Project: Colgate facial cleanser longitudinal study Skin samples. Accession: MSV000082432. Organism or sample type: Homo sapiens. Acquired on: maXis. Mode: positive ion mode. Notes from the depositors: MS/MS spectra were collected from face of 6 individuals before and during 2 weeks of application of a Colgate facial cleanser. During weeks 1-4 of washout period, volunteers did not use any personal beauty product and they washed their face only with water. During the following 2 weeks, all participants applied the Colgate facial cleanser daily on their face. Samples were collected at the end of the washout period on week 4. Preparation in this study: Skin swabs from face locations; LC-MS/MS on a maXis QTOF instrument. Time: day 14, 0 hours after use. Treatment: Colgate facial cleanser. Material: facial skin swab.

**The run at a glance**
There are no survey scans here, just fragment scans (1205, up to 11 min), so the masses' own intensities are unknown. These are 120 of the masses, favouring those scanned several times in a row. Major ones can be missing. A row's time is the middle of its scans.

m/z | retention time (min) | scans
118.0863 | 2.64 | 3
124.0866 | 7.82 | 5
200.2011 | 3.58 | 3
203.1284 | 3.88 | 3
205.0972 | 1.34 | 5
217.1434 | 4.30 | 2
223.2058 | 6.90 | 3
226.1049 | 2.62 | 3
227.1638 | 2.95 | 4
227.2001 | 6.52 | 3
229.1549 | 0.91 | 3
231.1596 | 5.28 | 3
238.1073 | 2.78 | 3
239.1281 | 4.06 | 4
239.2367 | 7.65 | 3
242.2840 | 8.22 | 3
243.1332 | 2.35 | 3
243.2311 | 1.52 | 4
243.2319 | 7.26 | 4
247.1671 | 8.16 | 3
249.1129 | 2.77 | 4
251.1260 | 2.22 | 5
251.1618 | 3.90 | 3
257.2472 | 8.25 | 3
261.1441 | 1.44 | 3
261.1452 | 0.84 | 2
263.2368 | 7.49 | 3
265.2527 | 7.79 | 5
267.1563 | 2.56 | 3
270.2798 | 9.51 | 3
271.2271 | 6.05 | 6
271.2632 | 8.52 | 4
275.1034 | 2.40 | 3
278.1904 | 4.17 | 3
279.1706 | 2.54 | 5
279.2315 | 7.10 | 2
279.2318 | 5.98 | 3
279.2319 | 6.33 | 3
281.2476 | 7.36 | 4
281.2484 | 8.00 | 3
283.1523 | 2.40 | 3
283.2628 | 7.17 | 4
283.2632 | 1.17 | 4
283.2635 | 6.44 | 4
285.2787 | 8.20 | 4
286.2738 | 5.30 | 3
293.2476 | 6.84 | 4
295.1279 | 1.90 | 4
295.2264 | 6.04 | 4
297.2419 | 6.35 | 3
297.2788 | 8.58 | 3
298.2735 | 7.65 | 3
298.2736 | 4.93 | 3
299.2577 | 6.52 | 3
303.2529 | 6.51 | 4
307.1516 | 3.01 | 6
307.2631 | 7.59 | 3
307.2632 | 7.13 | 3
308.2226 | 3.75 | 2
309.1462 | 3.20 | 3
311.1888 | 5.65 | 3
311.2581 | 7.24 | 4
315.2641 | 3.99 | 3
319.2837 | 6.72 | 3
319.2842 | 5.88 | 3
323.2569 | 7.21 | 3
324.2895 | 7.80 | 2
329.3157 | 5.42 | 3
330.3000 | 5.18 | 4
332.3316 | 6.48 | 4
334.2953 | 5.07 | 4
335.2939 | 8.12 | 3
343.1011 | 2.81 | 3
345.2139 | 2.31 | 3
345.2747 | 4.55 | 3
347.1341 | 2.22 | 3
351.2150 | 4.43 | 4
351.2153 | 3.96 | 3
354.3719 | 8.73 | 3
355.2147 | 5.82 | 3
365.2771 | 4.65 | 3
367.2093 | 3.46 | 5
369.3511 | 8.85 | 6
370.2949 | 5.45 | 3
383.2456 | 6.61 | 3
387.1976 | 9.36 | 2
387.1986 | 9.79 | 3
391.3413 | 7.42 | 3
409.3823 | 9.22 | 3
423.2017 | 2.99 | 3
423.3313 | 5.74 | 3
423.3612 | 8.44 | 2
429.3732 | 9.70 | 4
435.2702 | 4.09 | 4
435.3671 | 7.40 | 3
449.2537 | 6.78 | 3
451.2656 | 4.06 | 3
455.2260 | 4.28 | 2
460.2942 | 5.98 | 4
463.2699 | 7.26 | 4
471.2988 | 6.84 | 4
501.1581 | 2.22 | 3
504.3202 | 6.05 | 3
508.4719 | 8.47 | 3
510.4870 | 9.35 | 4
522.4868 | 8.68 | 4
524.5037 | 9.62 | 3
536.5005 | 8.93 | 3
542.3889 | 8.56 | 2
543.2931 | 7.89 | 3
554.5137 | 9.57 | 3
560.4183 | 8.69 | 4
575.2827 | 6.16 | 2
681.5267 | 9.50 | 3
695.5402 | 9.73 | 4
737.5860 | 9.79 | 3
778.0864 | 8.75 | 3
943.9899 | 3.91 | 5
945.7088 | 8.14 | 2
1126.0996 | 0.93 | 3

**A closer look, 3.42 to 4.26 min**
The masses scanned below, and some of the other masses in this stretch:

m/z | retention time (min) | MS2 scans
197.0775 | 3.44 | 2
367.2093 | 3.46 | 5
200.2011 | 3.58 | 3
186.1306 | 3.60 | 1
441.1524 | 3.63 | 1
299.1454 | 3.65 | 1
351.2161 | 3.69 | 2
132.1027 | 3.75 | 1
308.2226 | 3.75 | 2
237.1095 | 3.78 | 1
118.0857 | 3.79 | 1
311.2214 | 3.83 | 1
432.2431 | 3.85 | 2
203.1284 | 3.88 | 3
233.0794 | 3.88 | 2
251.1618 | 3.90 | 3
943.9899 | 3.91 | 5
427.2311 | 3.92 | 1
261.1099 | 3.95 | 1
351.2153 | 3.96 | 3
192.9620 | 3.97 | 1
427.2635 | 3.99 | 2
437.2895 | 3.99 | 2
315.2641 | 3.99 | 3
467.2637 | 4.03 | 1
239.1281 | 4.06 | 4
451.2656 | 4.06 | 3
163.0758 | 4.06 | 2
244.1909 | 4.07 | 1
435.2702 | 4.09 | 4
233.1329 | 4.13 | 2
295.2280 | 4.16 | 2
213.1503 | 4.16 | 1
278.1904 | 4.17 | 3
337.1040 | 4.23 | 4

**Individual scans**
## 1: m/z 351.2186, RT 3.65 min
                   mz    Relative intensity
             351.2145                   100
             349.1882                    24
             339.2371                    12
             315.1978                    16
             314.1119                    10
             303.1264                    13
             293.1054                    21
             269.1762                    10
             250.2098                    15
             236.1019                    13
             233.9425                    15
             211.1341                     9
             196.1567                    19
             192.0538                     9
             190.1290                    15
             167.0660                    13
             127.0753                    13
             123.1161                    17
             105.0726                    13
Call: Tentative composition C20H31O5+. This scan alone may not settle the call.

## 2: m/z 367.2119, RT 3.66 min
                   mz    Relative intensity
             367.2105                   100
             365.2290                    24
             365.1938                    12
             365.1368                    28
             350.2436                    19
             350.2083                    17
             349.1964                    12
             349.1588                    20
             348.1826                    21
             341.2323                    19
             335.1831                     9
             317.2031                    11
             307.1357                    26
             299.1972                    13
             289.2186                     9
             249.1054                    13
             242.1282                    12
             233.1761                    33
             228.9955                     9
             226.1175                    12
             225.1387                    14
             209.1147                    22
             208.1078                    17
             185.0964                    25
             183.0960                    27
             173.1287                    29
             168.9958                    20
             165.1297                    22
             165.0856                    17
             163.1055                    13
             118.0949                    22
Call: Tentative composition C20H31O6+. This scan alone may not settle the call. Some main peaks are unassigned, so the spectrum may be mixed.

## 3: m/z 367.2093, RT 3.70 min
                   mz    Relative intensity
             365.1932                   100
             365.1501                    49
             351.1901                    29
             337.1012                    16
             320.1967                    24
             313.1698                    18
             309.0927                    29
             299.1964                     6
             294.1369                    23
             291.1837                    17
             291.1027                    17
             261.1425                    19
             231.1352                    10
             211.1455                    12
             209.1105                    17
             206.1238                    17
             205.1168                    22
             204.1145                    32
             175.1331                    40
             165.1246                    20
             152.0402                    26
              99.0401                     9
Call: Tentative composition C20H31O6+. This scan alone may not settle the call.

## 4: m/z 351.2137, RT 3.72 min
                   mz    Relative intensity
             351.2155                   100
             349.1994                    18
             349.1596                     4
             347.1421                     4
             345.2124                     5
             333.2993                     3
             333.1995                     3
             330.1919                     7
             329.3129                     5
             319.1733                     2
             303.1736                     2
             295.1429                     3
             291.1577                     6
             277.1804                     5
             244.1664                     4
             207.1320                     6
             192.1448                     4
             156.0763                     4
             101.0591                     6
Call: Tentative composition C20H31O5+. This scan alone may not settle the call.

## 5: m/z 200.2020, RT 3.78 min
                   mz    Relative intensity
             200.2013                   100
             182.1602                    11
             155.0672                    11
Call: Tentative composition C12H26NO+. This scan alone may not settle the call.

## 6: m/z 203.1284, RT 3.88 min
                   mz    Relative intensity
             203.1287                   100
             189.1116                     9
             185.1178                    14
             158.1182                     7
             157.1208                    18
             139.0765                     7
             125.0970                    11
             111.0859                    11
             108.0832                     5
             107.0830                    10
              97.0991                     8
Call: Likely formula C10H18O4 ([M+H]+, ion C10H19O4+). (p = 0.92).
Fragment ions:
- m/z 203.1287 C10H19O4+ (precursor)
- m/z 189.1116 C9H17O4+ (loss of CH2)
- m/z 185.1178 C10H17O3+ (loss of H2O)
- m/z 157.1208 C9H17O2+ (loss of CH2O2)
- m/z 139.0765 C8H11O2+
- m/z 125.0970 C8H13O+ (loss of C2H6O3)
Possible structures for C10H18O4 [M+H]+ (probability):
- 0.45 COC(=O)CCCCCCCC(=O)O
- 0.21 Sebacic acid, O=C(O)CCCCCCCCC(=O)O
- 0.34 other

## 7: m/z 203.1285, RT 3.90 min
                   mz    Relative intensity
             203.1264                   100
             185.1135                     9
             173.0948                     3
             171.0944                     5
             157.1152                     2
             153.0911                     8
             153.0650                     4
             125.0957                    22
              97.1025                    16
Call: Ion formula C10H19O4+; adduct and structure open. This scan alone may not settle the call.

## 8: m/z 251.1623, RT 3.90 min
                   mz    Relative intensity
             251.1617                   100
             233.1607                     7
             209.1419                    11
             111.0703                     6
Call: Tentative composition C13H24NaO3+. This scan alone may not settle the call.

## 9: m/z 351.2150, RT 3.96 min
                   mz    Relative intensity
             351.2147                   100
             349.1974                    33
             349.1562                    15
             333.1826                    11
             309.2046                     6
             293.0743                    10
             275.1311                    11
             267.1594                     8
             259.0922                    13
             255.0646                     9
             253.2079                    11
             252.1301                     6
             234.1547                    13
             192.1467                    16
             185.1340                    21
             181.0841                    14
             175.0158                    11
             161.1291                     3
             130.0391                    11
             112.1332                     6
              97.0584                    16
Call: Tentative composition C20H31O5+. This scan alone may not settle the call. Some main peaks are unassigned, so the spectrum may be mixed.

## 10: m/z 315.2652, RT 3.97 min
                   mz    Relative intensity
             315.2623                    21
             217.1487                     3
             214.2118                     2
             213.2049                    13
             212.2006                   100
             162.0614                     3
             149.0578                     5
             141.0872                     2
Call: Ion formula C17H35N2O3+; adduct and structure open. This scan alone may not settle the call. (p = 0.97).
Fragment ions:
- m/z 315.2623 C17H35N2O3+ (precursor)
- m/z 212.2006 C13H26NO+
Possible structures for C17H34N2O3 [M+H]+ (probability):
- 0.48 2-[3-(decanoylamino)propyl-dimethylazaniumyl]acetate, CCCCCCCCCC(=O)NCCC[N+](C)(C)CC(=O)[O-]
- 0.52 other

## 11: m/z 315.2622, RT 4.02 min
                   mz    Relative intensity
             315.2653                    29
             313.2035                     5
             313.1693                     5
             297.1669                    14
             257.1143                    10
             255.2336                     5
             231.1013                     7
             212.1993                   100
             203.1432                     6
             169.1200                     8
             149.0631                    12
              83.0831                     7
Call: Ion formula C17H35N2O3+; adduct and structure open. This scan alone may not settle the call. (p = 0.97).
Fragment ions:
- m/z 315.2653 C17H35N2O3+ (precursor)
- m/z 212.1993 C13H26NO+
Possible structures for C17H34N2O3 [M+H]+ (probability):
- 0.48 2-[3-(decanoylamino)propyl-dimethylazaniumyl]acetate, CCCCCCCCCC(=O)NCCC[N+](C)(C)CC(=O)[O-]
- 0.52 other

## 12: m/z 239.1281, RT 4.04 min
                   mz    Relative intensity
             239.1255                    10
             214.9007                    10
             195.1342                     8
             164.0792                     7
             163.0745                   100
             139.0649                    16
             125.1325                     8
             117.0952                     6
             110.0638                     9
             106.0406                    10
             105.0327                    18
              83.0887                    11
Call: Likely formula C13H18O4 ([M+H]+, ion C13H19O4+). This scan alone may not settle the call. (p = 0.93).
Fragment ions:
- m/z 239.1255 C13H19O4+ (precursor)
- m/z 163.0745 C10H11O2+ (loss of C3H8O2)
- m/z 125.1325 C9H17+
- m/z 105.0327 C7H5O+
Possible structures for C13H18O4 [M+H]+ (probability):
- 0.17 1-(2-hydroxypropoxy)propan-2-yl benzoate, CC(O)COCC(C)OC(=O)c1ccccc1
- 0.08 1-(1-hydroxypropan-2-yloxy)propan-2-yl benzoate, CC(CO)OCC(C)OC(=O)c1ccccc1
- 0.08 2-(2-hydroxypropoxy)propyl benzoate, CC(O)COC(C)COC(=O)c1ccccc1
- 0.05 3-(3-hydroxypropoxy)propyl benzoate, O=C(OCCCOCCCO)c1ccccc1
- 0.04 2-(1-hydroxypropan-2-yloxy)propyl benzoate, CC(CO)OC(C)COC(=O)c1ccccc1
- 0.58 other

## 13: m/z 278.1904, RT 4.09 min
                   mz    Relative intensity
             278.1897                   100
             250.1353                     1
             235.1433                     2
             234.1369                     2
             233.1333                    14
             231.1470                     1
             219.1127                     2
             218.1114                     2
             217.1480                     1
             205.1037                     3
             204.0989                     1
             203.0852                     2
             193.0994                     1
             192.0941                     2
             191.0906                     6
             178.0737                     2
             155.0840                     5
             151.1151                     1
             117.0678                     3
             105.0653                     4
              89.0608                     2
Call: Ion formula C20H24N+; adduct and structure open. This scan alone may not settle the call.

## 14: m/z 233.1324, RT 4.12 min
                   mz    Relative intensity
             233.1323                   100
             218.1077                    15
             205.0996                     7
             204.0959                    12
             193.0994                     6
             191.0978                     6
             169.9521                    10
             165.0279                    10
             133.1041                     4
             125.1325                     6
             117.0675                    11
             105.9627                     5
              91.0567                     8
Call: Ion formula C18H17+; adduct and structure open. This scan alone may not settle the call.

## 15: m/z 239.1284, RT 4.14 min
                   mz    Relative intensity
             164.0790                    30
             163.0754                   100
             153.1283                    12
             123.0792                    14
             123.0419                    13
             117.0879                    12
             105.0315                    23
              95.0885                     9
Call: Likely formula C13H18O4 ([M+H]+, ion C13H19O4+). This scan alone may not settle the call. (p = 0.83).
Fragment ions:
- m/z 163.0754 C10H11O2+ (loss of C3H8O2)
- m/z 153.1283 C10H17O+ (loss of C3H2O3)
- m/z 123.0792 C8H11O+
Possible structures for C13H18O4 [M+H]+ (probability):
- 0.29 1-(2-hydroxypropoxy)propan-2-yl benzoate, CC(O)COCC(C)OC(=O)c1ccccc1
- 0.06 1-(1-hydroxypropan-2-yloxy)propan-2-yl benzoate, CC(CO)OCC(C)OC(=O)c1ccccc1
- 0.65 other

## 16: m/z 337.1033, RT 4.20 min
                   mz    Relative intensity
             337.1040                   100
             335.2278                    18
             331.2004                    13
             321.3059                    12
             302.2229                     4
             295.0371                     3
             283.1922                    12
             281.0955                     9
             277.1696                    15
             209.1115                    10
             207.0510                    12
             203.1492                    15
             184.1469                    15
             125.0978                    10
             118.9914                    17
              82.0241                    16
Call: Tentative composition C18H18NaO5+. Another ion of the same compound would help confirm this.

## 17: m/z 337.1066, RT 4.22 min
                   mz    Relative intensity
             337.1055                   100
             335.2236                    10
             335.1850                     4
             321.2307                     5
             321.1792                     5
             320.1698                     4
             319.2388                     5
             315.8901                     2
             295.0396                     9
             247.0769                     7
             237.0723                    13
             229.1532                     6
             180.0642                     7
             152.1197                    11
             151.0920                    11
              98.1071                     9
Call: Tentative composition C18H18NaO5+. Another ion of the same compound would help confirm this.

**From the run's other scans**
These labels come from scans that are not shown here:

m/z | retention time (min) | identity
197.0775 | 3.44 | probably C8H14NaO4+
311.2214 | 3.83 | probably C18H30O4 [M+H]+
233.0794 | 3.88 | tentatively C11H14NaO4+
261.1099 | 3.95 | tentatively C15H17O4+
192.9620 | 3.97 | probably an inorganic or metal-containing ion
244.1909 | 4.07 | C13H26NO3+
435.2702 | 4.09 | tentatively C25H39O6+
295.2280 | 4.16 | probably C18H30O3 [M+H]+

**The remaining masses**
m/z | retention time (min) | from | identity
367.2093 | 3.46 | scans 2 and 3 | tentatively C20H31O6+ (the spectrum may be mixed)
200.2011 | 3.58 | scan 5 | tentatively C12H26NO+
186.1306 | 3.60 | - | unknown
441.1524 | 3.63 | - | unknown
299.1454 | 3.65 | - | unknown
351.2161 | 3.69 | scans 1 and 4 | tentatively C20H31O5+
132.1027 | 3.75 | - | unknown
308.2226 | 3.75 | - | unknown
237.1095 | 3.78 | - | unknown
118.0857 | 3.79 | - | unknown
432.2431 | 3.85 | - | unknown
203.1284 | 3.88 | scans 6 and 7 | probably C10H18O4 [M+H]+
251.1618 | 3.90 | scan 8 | tentatively C13H24NaO3+
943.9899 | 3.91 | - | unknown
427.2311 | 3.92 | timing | probably [2M+Na]+ of the molecule that gives 203.1284 (C10H18O4)
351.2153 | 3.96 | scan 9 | tentatively C20H31O5+ (the spectrum may be mixed)
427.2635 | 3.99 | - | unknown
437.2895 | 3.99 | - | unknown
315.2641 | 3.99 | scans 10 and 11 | probably C17H35N2O3+
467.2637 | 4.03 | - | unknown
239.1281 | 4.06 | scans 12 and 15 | probably C13H18O4 [M+H]+
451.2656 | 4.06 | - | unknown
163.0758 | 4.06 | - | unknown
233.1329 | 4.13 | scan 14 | probably C18H17+
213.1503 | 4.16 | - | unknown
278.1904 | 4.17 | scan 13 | probably C20H24N+
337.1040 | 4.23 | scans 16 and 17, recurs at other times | tentatively C18H18NaO5+ (perhaps background, or a peak's tail)

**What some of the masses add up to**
- At 3.88 min, 2 masses probably come from one molecule, C10H18O4: 203.1284 [M+H]+ and 427.2311 [2M+Na]+.